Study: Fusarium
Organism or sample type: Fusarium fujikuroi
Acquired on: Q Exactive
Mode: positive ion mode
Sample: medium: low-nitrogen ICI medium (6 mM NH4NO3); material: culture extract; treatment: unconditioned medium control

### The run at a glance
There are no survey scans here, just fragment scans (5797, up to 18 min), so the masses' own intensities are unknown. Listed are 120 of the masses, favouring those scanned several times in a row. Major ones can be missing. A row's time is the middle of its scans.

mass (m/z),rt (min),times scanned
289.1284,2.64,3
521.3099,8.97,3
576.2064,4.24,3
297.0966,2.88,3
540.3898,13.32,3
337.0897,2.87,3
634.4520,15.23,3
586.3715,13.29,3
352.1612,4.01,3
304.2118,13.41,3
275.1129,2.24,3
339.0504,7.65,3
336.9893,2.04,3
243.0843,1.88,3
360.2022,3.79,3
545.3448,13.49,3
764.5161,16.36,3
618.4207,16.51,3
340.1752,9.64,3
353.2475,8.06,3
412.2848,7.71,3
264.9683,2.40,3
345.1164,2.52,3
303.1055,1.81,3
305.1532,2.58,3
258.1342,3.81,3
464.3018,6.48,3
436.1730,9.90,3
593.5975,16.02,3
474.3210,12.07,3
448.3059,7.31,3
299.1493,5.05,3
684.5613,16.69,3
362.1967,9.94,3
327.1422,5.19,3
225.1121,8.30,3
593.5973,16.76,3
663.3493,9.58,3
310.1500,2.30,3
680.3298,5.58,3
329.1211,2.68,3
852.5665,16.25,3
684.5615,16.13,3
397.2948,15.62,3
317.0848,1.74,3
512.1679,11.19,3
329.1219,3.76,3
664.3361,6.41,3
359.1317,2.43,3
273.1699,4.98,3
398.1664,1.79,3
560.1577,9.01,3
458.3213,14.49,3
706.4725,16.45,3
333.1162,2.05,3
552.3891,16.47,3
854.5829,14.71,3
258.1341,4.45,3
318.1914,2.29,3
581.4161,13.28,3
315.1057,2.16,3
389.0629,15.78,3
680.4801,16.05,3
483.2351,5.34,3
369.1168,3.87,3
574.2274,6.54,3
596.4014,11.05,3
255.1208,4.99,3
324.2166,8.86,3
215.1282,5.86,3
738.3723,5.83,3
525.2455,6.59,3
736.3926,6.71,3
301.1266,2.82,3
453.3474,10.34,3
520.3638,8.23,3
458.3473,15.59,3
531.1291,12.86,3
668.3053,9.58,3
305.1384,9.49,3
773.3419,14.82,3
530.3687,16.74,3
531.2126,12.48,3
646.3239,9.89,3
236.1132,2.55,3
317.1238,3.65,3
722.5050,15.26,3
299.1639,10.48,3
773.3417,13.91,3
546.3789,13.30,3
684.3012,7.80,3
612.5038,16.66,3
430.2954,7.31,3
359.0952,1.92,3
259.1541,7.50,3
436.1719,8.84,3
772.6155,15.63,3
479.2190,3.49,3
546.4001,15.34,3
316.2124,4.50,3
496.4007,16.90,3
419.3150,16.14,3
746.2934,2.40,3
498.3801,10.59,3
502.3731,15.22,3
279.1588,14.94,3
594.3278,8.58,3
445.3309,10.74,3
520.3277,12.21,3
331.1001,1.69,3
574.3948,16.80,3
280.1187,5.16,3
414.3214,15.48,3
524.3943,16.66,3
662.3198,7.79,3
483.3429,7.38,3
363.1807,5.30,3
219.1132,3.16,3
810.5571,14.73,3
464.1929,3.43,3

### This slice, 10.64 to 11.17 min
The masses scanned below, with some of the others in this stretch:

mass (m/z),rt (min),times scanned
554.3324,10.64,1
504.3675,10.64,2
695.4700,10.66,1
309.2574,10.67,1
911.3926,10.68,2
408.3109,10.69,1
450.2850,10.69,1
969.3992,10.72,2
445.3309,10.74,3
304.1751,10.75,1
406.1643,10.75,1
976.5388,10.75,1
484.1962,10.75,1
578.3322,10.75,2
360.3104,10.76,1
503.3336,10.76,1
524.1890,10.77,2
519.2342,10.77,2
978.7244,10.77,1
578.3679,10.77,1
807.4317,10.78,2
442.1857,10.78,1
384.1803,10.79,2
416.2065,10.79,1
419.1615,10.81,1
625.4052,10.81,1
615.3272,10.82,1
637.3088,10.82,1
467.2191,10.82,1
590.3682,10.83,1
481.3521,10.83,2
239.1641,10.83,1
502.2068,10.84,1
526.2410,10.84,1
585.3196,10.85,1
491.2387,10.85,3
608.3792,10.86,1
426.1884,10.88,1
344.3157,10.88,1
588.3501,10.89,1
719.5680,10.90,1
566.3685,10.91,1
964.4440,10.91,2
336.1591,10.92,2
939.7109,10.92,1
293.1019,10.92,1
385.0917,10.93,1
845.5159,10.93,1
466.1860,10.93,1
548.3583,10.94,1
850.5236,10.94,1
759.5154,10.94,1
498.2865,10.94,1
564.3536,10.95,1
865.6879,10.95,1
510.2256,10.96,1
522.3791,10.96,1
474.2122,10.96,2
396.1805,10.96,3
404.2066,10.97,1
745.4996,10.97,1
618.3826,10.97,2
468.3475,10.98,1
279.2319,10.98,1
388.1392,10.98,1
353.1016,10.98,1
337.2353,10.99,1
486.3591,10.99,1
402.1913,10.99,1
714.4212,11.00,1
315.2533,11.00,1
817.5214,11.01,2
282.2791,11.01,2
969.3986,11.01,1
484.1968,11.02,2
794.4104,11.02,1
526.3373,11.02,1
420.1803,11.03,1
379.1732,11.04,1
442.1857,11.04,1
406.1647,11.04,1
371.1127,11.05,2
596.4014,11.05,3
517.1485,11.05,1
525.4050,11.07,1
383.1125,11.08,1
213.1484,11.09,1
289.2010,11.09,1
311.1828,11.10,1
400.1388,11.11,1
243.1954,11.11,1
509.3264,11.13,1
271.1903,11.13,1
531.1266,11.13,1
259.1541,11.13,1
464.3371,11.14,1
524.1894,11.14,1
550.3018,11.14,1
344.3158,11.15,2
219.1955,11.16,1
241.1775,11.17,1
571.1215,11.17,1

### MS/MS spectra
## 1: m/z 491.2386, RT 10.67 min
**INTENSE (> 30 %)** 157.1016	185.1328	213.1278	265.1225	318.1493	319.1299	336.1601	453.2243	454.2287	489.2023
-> Ion C25H35N2O8+, likely [M+NH4]+ of C25H31NO8; structure open. (p = 0.94).
Peaks: 157.1016 = C12H13+; 185.1328 = C14H17+; 213.1278 = C15H17O+; 265.1225 = C18H17O2+; 319.1299 = C16H19N2O5+; 453.2243 = C22H33N2O8+

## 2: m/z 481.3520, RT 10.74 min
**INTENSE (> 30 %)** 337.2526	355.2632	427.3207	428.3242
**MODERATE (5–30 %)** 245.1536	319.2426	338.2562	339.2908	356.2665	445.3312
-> C28H48O6, [M+H]+: CCC(O)COC(=O)CCC(C)C1CCC2C3C(O)CC4CC(O)CCC4(C)C3CC(O)C12C or an isomer (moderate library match). The spectrum does not separate it from CCC(O)COC(=O)CCC(C)C1CCC2C3C(O)C(O)C4CC(O)CCC4(C)C3CCC12C.
Peaks: 245.1536 = C16H21O2+; 427.3207 = C28H43O3+; 445.3312 = C28H45O4+

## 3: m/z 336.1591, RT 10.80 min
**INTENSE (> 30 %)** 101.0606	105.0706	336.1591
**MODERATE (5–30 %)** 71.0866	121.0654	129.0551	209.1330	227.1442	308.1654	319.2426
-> The ion is C21H22NO3+. (p = 0.98).
Peaks: 71.0866 = C5H11+; 101.0606 = C5H9O2+; 105.0706 = C8H9+; 121.0654 = C8H9O+; 129.0551 = C6H9O3+; 209.1330 = C16H17+; 227.1442 = C16H19O+; 308.1654 = C20H22NO2+; 336.1591 = C21H22NO3+ (precursor)

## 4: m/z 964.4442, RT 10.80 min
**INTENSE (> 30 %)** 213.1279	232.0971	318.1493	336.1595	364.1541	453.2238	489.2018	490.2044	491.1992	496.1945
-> Ion C50H66N3O16+, likely [2M+NH4]+ of C25H31NO8; structure open. This ion alone may not settle the call. (p = 0.74).
Peaks: 213.1279 = C15H17O+; 232.0971 = C13H14NO3+; 318.1493 = C21H20NO2+; 336.1595 = C21H22NO3+; 364.1541 = C22H22NO4+; 489.2018 = C28H29N2O6+

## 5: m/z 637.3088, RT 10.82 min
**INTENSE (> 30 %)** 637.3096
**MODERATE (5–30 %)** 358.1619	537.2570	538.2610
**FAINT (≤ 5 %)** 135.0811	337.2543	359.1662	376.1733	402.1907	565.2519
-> Ion C33H46N2NaO9+, likely [M+Na]+ of C33H46N2O9; structure open. (p = 0.91).
Peaks: 135.0811 = C9H11O+; 337.2543 = C24H33O+; 358.1619 = C18H25NNaO5+; 376.1733 = C18H27NNaO6+; 537.2570 = C28H38N2NaO7+; 565.2519 = C29H38N2NaO8+; 637.3096 = C33H46N2NaO9+ (precursor)

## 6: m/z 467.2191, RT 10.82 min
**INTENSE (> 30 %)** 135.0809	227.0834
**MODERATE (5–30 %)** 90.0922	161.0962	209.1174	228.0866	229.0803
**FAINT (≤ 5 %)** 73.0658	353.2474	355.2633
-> Ion C25H36ClO6+, likely [M+H]+ of C25H35ClO6; structure open. (p = 0.94).
Peaks: 73.0658 = C4H9O+; 135.0809 = C9H11O+; 161.0962 = C11H13O+; 209.1174 = C12H17O3+; 227.0834 = C12H16ClO2+; 353.2474 = C24H33O2+; 355.2633 = C24H35O2+
Candidates for C25H35ClO6 [M+H]+, with the chance of each: 0.16 CC(C)(c1ccc(OCC(O)CCl)cc1)c1ccc(OCC(O)COCCCCO)cc1; 0.03 CCOCCOCC(O)COc1ccc(C(C)(C)c2ccc(OCC(O)CCl)cc2)cc1 (in silico); 0.03 COCC(C)OCC(O)COc1ccc(C(C)(C)c2ccc(OCC(O)CCl)cc2)cc1 (in silico); 0.78 something else

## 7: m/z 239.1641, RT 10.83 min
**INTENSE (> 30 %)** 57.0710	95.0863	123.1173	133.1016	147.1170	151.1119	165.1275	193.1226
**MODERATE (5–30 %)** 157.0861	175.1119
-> The ion is C14H23O3+. (p = 1.00).
Peaks: 57.0710 = C4H9+; 95.0863 = C7H11+; 123.1173 = C9H15+; 133.1016 = C10H13+; 147.1170 = C11H15+; 151.1119 = C10H15O+; 157.0861 = C8H13O3+; 165.1275 = C11H17O+; 175.1119 = C12H15O+; 193.1226 = C12H17O2+

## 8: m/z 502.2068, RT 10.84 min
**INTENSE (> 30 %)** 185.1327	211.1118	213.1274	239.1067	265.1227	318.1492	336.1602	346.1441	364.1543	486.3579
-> Ion C26H32NO9+, likely [M+H]+ of C26H31NO9; structure open. (p = 0.94).
Peaks: 185.1327 = C14H17+; 211.1118 = C15H15O+; 213.1274 = C15H17O+; 239.1067 = C16H15O2+; 265.1227 = C18H17O2+; 318.1492 = C21H20NO2+; 336.1602 = C21H22NO3+; 346.1441 = C19H22O6+•; 364.1543 = C22H22NO4+

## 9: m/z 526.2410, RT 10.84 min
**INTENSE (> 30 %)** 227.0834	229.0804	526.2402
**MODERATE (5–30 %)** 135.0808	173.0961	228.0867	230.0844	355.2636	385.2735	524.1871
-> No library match. Tentative formulas, best first: C27H37NNaO8+ 0.10.

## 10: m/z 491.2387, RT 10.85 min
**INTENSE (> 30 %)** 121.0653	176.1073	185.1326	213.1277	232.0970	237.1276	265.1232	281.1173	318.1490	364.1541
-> Ion formula probably C25H35N2O8+. (p = 0.53).
Peaks: 121.0653 = C8H9O+; 176.1073 = C11H14NO+; 185.1326 = C14H17+; 213.1277 = C15H17O+; 232.0970 = C13H14NO3+; 237.1276 = C17H17O+; 265.1232 = C18H17O2+; 281.1173 = C18H17O3+; 318.1490 = C18H22O5+•; 364.1541 = C22H22NO4+

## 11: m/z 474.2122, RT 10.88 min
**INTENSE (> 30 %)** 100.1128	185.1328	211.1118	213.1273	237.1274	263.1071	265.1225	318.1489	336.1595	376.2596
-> Ion formula probably C25H32NO8+. (p = 0.59).
Peaks: 100.1128 = C6H14N+; 185.1328 = C14H17+; 211.1118 = C15H15O+; 213.1273 = C15H17O+; 237.1274 = C17H17O+; 263.1071 = C18H15O2+; 265.1225 = C18H17O2+; 318.1489 = C18H22O5+•; 336.1595 = C21H22NO3+

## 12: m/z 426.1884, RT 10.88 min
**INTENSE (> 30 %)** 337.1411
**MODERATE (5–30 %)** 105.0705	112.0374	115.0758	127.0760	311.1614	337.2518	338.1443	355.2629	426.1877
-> Ion C22H29NNaO6+, likely [M+Na]+ of C22H29NO6; structure open. (p = 0.94).
Peaks: 105.0705 = C8H9+; 112.0374 = C3H7NNaO2+; 115.0758 = C6H11O2+; 127.0760 = C7H11O2+; 311.1614 = C18H24NaO3+; 337.1411 = C19H22NaO4+; 426.1877 = C22H29NNaO6+ (precursor)

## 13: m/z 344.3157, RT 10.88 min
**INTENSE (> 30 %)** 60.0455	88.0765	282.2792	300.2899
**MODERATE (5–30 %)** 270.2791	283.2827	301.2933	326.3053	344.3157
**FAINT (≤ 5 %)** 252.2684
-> The ion is C20H42NO3+. (p = 0.98).
Peaks: 60.0455 = C2H6NO+; 88.0765 = C4H10NO+; 252.2684 = C17H34N+; 270.2791 = C17H36NO+; 282.2792 = C18H36NO+; 300.2899 = C18H38NO2+; 326.3053 = C20H40NO2+; 344.3157 = C20H42NO3+ (precursor)

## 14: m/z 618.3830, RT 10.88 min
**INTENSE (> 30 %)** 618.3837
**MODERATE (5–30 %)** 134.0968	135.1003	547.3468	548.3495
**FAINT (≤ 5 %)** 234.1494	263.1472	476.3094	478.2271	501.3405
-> Ion formula probably C30H53N5NaO7+. This ion alone may not settle the call. (p = 0.51).
Peaks: 134.0968 = C9H12N+; 234.1494 = C14H20NO2+; 263.1472 = C11H20N4NaO2+; 478.2271 = C20H33N5NaO7+; 547.3468 = C27H48N4NaO6+; 618.3837 = C30H53N5NaO7+ (precursor)

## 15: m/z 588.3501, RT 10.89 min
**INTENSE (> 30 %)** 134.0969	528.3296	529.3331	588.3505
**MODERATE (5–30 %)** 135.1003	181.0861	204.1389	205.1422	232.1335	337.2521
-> Ion C31H51NNaO8+, likely [M+Na]+ of C31H51NO8; structure open. (p = 0.77).
Peaks: 134.0969 = C9H12N+; 181.0861 = C10H13O3+; 204.1389 = C13H18NO+; 232.1335 = C14H18NO2+; 528.3296 = C29H47NNaO6+; 588.3505 = C31H51NNaO8+ (precursor)

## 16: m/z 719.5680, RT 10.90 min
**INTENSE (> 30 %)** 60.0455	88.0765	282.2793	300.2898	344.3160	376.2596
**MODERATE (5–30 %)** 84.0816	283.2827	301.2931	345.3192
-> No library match. Formula: undetermined. By mass alone: 88.0765 C4H10NO+, 84.0816 C5H10N+, 60.0455 C2H6NO+. Often a marker: 84.0816 (lysine or pipecolate immonium); isomers are possible.

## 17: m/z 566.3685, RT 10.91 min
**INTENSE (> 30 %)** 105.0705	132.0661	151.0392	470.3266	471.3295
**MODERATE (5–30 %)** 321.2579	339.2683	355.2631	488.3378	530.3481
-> Appears at about the same time as scan 15, and the two masses fit one molecule, C31H51NO8, as [M+Na]+ there and [M+H]+ here. That would make the ion C31H52NO8+.
Peaks: 105.0705 = C8H9+; 132.0661 = C5H10NO3+; 151.0392 = C8H7O3+; 339.2683 = C24H35O+; 355.2631 = C24H35O2+; 470.3266 = C29H44NO4+; 488.3378 = C29H46NO5+; 530.3481 = C31H48NO6+

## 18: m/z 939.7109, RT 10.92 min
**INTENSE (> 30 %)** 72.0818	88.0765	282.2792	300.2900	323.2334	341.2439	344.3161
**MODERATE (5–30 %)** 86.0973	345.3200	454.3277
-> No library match. Formula: undetermined. By mass alone: 88.0765 C4H10NO+, 86.0973 C5H12N+, 72.0818 C4H10N+. Often a marker: 86.0973 (leucine or isoleucine immonium); isomers are possible.

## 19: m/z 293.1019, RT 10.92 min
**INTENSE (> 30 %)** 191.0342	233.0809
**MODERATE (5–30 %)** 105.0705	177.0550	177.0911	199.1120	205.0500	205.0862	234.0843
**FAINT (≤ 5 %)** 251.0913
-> Ion C15H17O6+, likely [M+H]+ of C15H16O6; structure open. (p = 1.00).
Peaks: 105.0705 = C8H9+; 177.0550 = C10H9O3+; 177.0911 = C11H13O2+; 191.0342 = C10H7O4+; 205.0500 = C11H9O4+; 205.0862 = C12H13O3+; 233.0809 = C13H13O4+; 251.0913 = C13H15O5+

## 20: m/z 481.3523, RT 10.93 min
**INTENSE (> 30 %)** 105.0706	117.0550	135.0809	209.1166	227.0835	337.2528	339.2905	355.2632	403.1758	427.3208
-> The ion is C28H49O6+. (p = 1.00).
Peaks: 105.0706 = C8H9+; 117.0550 = C5H9O3+; 135.0809 = C9H11O+; 339.2905 = C21H39O3+; 427.3208 = C28H43O3+

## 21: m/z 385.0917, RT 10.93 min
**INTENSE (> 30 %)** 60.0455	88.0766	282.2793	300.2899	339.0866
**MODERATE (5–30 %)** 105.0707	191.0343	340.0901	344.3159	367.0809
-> Ion C20H17O8+, likely [M+H]+ of C20H16O8; structure open. Some main peaks are unassigned, so the spectrum may be mixed.

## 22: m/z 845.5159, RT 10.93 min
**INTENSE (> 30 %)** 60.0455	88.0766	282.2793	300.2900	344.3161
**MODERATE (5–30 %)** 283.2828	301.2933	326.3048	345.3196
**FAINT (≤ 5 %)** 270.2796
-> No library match. Formula: undetermined. By mass alone: 88.0766 C4H10NO+, 60.0455 C2H6NO+.

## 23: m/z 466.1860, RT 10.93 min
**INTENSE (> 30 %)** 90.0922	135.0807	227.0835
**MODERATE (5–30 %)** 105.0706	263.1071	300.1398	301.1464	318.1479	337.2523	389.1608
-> Ion formula probably C26H28NO7+. (p = 0.61).
Peaks: 90.0922 = C4H12NO+; 105.0706 = C8H9+; 135.0807 = C9H11O+; 263.1071 = C18H15O2+; 300.1398 = C21H18NO+; 301.1464 = C21H19NO+•; 318.1479 = C18H22O5+•; 389.1608 = C21H25O7+

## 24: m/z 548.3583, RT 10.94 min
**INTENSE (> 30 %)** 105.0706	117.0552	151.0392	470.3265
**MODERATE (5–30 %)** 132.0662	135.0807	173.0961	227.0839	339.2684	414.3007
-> Ion formula probably C31H50NO7+. (p = 0.60).
Peaks: 105.0706 = C8H9+; 117.0552 = C5H9O3+; 132.0662 = C5H10NO3+; 135.0807 = C9H11O+; 151.0392 = C8H7O3+; 173.0961 = C12H13O+; 339.2684 = C24H35O+; 414.3007 = C26H40NO3+; 470.3265 = C29H44NO4+

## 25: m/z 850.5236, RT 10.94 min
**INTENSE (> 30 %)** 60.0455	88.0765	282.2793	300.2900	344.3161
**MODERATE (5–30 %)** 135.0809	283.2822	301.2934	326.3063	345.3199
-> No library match. Formula: undetermined. By mass alone: 88.0765 C4H10NO+, 60.0455 C2H6NO+.

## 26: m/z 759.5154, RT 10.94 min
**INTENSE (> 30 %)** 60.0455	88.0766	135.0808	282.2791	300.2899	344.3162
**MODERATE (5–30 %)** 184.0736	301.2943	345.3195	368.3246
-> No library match. Formula: undetermined. By mass alone: 88.0766 C4H10NO+, 60.0455 C2H6NO+.

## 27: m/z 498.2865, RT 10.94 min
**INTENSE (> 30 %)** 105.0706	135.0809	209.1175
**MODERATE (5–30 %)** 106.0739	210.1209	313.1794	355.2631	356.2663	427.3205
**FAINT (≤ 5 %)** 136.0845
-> Ion formula probably C29H40NO6+. (p = 0.65).
Peaks: 105.0706 = C8H9+; 135.0809 = C9H11O+; 209.1175 = C12H17O3+; 313.1794 = C20H25O3+; 355.2631 = C24H35O2+

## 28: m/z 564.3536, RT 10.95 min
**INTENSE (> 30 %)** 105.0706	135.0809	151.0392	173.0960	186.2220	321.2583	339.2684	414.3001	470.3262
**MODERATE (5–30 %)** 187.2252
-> Ion formula probably C31H50NO8+. (p = 0.83).
Peaks: 105.0706 = C8H9+; 135.0809 = C9H11O+; 151.0392 = C8H7O3+; 173.0960 = C12H13O+; 186.2220 = C12H28N+; 321.2583 = C24H33+; 339.2684 = C24H35O+; 414.3001 = C26H40NO3+; 470.3262 = C29H44NO4+

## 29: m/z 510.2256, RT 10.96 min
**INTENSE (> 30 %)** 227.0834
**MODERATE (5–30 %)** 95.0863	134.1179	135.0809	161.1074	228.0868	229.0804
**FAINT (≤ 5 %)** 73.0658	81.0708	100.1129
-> Ion formula probably C26H37ClNO7+. (p = 0.68).
Peaks: 73.0658 = C4H9O+; 81.0708 = C6H9+; 95.0863 = C7H11+; 135.0809 = C9H11O+; 227.0834 = C12H16ClO2+

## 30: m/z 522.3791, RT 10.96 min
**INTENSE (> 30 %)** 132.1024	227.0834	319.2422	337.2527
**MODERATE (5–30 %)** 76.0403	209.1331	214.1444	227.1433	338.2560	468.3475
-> The ion is C30H52NO6+.

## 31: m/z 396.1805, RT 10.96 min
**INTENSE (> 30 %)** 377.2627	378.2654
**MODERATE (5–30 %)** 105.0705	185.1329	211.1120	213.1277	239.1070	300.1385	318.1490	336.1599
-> Ion formula probably C23H26NO5+. Some main peaks are unassigned, so the spectrum may be mixed.

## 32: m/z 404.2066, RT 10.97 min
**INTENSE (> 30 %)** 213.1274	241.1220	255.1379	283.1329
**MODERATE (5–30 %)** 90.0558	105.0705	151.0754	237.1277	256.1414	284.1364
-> Ion C22H30NO6+, likely [M+H]+ of C22H29NO6; structure open. (p = 0.86).
Peaks: 90.0558 = C3H8NO2+; 105.0705 = C8H9+; 151.0754 = C9H11O2+; 213.1274 = C15H17O+; 237.1277 = C17H17O+; 241.1220 = C16H17O2+; 255.1379 = C17H19O2+; 283.1329 = C18H19O3+

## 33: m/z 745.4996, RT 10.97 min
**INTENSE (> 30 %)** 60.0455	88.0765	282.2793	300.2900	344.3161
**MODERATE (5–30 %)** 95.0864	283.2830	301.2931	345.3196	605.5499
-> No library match. Formula: undetermined. By mass alone: 95.0864 C7H11+, 88.0765 C4H10NO+, 60.0455 C2H6NO+.

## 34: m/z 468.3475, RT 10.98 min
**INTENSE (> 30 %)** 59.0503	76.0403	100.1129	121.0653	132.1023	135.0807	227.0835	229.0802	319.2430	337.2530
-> Ion formula probably C30H46NO3+. This ion alone may not settle the call. (p = 0.73).
Peaks: 59.0503 = C3H7O+; 76.0403 = C2H6NO2+; 100.1129 = C6H14N+; 121.0653 = C8H9O+; 132.1023 = C6H14NO2+; 135.0807 = C9H11O+; 319.2430 = C24H31+; 337.2530 = C24H33O+

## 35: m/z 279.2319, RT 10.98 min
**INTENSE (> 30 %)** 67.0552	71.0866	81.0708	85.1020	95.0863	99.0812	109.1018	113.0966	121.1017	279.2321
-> The ion is C18H31O2+. (p = 1.00).
Peaks: 67.0552 = C5H7+; 71.0866 = C5H11+; 81.0708 = C6H9+; 85.1020 = C6H13+; 95.0863 = C7H11+; 99.0812 = C6H11O+; 109.1018 = C8H13+; 113.0966 = C7H13O+; 121.1017 = C9H13+; 279.2321 = C18H31O2+ (precursor)

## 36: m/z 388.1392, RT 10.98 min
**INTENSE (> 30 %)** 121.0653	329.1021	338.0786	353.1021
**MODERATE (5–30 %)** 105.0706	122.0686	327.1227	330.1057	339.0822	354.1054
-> Ion C20H22NO7+, likely [M+NH4]+ of C20H18O7; structure open. (p = 0.97).
Peaks: 105.0706 = C8H9+; 121.0653 = C8H9O+; 327.1227 = C19H19O5+; 329.1021 = C18H17O6+; 338.0786 = C19H14O6+•; 353.1021 = C20H17O6+

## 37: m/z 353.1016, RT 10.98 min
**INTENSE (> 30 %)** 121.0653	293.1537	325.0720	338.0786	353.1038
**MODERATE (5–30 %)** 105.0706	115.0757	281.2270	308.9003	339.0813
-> Elutes with scan 36, and together they fit one molecule, C20H18O7, as [M+NH4]+ there and [M+H-H2O]+ here. That would make the ion C20H17O6+.
Peaks: 105.0706 = C8H9+; 121.0653 = C8H9O+; 325.0720 = C18H13O6+; 338.0786 = C19H14O6+•; 353.1038 = C20H17O6+ (precursor)

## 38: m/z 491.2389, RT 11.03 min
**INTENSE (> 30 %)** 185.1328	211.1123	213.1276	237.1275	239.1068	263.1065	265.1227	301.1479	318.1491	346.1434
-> Ion C25H35N2O8+, likely [M+NH4]+ of C25H31NO8; structure open. (p = 0.96).
Peaks: 185.1328 = C14H17+; 211.1123 = C15H15O+; 213.1276 = C15H17O+; 237.1275 = C17H17O+; 239.1068 = C16H15O2+; 263.1065 = C18H15O2+; 265.1227 = C18H17O2+; 318.1491 = C18H22O5+•; 346.1434 = C22H20NO3+
Candidates for C25H31NO8 [M+NH4]+, with the chance of each: 0.12 CC=C(C=C(C)C=C(C)C=CC=C(C)C(=O)C12OC1C(O)(CCOC(C)=O)NC2=O)C(=O)OC (in silico); 0.88 something else

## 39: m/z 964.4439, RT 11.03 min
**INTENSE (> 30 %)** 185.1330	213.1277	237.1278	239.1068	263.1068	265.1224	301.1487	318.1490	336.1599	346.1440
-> Ion C50H66N3O16+, likely [2M+NH4]+ of C25H31NO8; structure open. This ion alone may not settle the call. (p = 0.90).
Peaks: 185.1330 = C14H17+; 213.1277 = C15H17O+; 237.1278 = C17H17O+; 239.1068 = C16H15O2+; 263.1068 = C18H15O2+; 265.1224 = C18H17O2+; 318.1490 = C21H20NO2+; 336.1599 = C21H22NO3+; 346.1440 = C22H20NO3+

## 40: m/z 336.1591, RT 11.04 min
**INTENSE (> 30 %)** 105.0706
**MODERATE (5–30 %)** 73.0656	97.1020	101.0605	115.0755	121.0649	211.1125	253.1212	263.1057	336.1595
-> The ion is C21H22NO3+. (p = 0.98).
Peaks: 73.0656 = C4H9O+; 97.1020 = C7H13+; 101.0605 = C5H9O2+; 105.0706 = C8H9+; 115.0755 = C6H11O2+; 121.0649 = C8H9O+; 211.1125 = C15H15O+; 336.1595 = C21H22NO3+ (precursor)

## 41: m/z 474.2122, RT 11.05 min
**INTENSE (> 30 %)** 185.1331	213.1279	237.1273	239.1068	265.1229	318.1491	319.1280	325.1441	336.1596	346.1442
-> Reads as calcium adduct ion (CaC16H39N4O7Cl+). (p = 0.51)

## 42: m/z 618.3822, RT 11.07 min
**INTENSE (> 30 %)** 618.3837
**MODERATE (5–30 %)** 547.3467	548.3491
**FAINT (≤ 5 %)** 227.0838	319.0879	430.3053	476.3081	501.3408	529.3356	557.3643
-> Ion C30H53N5NaO7+, likely [M+Na]+ of C30H53N5O7; structure open. This ion alone may not settle the call. (p = 0.72).
Peaks: 501.3408 = C26H46N4NaO4+; 529.3356 = C27H46N4NaO5+; 547.3467 = C27H48N4NaO6+; 618.3837 = C30H53N5NaO7+ (precursor)

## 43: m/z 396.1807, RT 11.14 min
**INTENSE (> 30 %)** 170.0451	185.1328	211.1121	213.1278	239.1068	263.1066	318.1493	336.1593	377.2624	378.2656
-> Ion C23H26NO5+, likely [M+H]+ of C23H25NO5; structure open. (p = 0.80).
Peaks: 170.0451 = C7H8NO4+; 185.1328 = C14H17+; 211.1121 = C15H15O+; 213.1278 = C15H17O+; 239.1068 = C16H15O2+; 263.1066 = C18H15O2+; 318.1493 = C21H20NO2+; 336.1593 = C21H22NO3+

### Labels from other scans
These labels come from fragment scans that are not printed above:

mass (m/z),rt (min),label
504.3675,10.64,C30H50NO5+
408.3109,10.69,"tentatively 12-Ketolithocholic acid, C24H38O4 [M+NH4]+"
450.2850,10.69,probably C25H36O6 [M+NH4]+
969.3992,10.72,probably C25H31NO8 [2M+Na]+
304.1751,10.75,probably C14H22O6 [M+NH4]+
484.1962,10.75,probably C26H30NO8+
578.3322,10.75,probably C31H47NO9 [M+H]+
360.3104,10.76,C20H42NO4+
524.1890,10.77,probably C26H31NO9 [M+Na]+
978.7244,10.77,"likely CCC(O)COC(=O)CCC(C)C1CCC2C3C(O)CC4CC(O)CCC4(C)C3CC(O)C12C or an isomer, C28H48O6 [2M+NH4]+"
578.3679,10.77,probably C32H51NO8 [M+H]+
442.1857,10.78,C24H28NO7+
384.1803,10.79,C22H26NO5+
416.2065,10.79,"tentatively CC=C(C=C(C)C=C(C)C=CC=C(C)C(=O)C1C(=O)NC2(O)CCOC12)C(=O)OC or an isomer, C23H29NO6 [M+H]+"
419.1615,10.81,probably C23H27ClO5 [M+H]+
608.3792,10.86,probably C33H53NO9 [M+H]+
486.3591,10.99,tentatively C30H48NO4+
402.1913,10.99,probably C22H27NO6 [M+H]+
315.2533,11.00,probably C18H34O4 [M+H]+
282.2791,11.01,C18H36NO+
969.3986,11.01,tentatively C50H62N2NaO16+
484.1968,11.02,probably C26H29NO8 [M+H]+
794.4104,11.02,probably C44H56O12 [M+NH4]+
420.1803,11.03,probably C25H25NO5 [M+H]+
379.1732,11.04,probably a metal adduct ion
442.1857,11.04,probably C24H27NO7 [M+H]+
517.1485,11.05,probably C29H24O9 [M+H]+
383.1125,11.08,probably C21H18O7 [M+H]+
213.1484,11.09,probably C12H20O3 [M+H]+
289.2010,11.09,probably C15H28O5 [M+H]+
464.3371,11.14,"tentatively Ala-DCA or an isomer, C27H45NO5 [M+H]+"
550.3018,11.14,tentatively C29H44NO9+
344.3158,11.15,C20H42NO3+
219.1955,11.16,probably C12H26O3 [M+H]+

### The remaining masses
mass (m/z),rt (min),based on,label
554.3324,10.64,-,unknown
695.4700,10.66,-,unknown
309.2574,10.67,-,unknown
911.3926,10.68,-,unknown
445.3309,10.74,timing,probably [M+H-2H2O]+ of the molecule that gives 978.7244 (C28H48O6)
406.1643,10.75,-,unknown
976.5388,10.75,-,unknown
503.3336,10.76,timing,probably [M+Na]+ of the molecule that gives 978.7244 (C28H48O6)
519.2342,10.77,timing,probably [M+NH4]+ of the molecule that gives 524.1890 (C26H31NO9)
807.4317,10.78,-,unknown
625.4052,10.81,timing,probably [M+NH4]+ of the molecule that gives 608.3792 (C33H53NO9)
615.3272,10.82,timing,probably [M+H]+ of the molecule that gives 637.3088 (C33H46N2O9)
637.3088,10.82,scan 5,probably C33H46N2O9 [M+Na]+
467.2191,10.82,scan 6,probably C25H35ClO6 [M+H]+
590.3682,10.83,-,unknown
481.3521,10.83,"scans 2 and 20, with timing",probably [M+H]+ of the molecule that gives 978.7244 (C28H48O6)
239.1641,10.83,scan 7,C14H23O3+
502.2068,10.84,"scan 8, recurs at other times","probably C26H31NO9 [M+H]+ (perhaps background, or a peak's tail)"
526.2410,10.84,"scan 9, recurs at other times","unknown (perhaps background, or a peak's tail)"
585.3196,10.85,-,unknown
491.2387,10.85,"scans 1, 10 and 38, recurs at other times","probably C25H31NO8 [M+NH4]+ (perhaps background, or a peak's tail)"
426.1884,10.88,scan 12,probably C22H29NO6 [M+Na]+
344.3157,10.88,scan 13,C20H42NO3+
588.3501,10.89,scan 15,probably C31H51NO8 [M+Na]+
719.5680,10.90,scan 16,unknown
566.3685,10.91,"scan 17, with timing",probably [M+H]+ of the molecule that gives 588.3501 (C31H51NO8)
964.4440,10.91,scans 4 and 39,probably C25H31NO8 [2M+NH4]+
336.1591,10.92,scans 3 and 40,C21H22NO3+
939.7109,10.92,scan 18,unknown
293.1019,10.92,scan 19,probably C15H16O6 [M+H]+
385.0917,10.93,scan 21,probably C20H16O8 [M+H]+ (the spectrum may be mixed)
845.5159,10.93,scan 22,unknown
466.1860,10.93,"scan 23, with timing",probably [M+H-H2O]+ of the molecule that gives 484.1968 (C26H29NO8)
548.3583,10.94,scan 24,tentatively C31H50NO7+
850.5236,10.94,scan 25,unknown
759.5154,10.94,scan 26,unknown
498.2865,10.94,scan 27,tentatively C29H40NO6+
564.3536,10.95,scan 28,tentatively C31H50NO8+
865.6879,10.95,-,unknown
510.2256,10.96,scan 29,tentatively C26H37ClNO7+
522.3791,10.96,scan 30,probably C30H52NO6+
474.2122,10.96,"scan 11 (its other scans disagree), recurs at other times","tentatively C25H32NO8+ (perhaps background, or a peak's tail)"
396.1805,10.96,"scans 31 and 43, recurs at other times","probably C23H25NO5 [M+H]+ (perhaps background, or a peak's tail)"
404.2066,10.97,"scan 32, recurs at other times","probably C22H29NO6 [M+H]+ (perhaps background, or a peak's tail)"
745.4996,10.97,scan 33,unknown
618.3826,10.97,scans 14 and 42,probably C30H53N5O7 [M+Na]+
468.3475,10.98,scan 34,tentatively C30H46NO3+
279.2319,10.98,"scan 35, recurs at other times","C18H31O2+ (perhaps background, or a peak's tail)"
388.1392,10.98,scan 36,probably C20H18O7 [M+NH4]+
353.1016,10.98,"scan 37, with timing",probably [M+H-H2O]+ of the molecule that gives 388.1392 (C20H18O7)
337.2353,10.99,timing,probably [M+Na]+ of the molecule that gives 315.2533 (C18H34O4)
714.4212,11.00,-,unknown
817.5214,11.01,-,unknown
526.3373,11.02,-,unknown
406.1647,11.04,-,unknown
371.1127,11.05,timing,probably [M+H]+ of the molecule that gives 388.1392 (C20H18O7)
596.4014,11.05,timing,probably [M+H]+ of the molecule that gives 618.3826 (C30H53N5O7)
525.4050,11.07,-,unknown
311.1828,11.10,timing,probably [M+Na]+ of the molecule that gives 289.2010 (C15H28O5)
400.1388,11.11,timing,probably [M+NH4]+ of the molecule that gives 383.1125 (C21H18O7)
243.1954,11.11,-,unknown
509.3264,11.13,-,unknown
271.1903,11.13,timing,probably [M+H-H2O]+ of the molecule that gives 289.2010 (C15H28O5)
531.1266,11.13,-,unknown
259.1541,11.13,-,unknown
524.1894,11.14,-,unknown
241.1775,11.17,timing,probably [M+Na]+ of the molecule that gives 219.1955 (C12H26O3)
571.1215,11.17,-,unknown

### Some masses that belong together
- At 10.77 min, 2 masses probably come from one molecule, C26H31NO9: 524.1890 [M+Na]+ and 519.2342 [M+NH4]+.
- At 10.77 min, 4 masses probably come from one molecule, likely CCC(O)COC(=O)CCC(C)C1CCC2C3C(O)CC4CC(O)CCC4(C)C3CC(O)C12C or an isomer (C28H48O6): 978.7244 [2M+NH4]+, 481.3521 [M+H]+, 503.3336 [M+Na]+ and 445.3309 [M+H-2H2O]+.
- At 10.82 min, 2 masses probably come from one molecule, C33H46N2O9: 637.3088 [M+Na]+ and 615.3272 [M+H]+.
- At 10.86 min, 2 masses probably come from one molecule, C33H53NO9: 608.3792 [M+H]+ and 625.4052 [M+NH4]+.
- At 10.89 min, 2 masses probably come from one molecule, C31H51NO8: 588.3501 [M+Na]+ and 566.3685 [M+H]+.
- At 10.97 min, 2 masses probably come from one molecule, C30H53N5O7: 618.3826 [M+Na]+ and 596.4014 [M+H]+.
- At 10.98 min, 3 masses probably come from one molecule, C20H18O7: 388.1392 [M+NH4]+, 371.1127 [M+H]+ and 353.1016 [M+H-H2O]+.
- At 11.00 min, 2 masses probably come from one molecule, C18H34O4: 315.2533 [M+H]+ and 337.2353 [M+Na]+.
- At 11.02 min, 2 masses probably come from one molecule, C26H29NO8: 484.1968 [M+H]+ and 466.1860 [M+H-H2O]+.
- At 11.08 min, 2 masses probably come from one molecule, C21H18O7: 383.1125 [M+H]+ and 400.1388 [M+NH4]+.
- At 11.09 min, 3 masses probably come from one molecule, C15H28O5: 289.2010 [M+H]+, 311.1828 [M+Na]+ and 271.1903 [M+H-H2O]+.
- At 11.16 min, 2 masses probably come from one molecule, C12H26O3: 219.1955 [M+H]+ and 241.1775 [M+Na]+.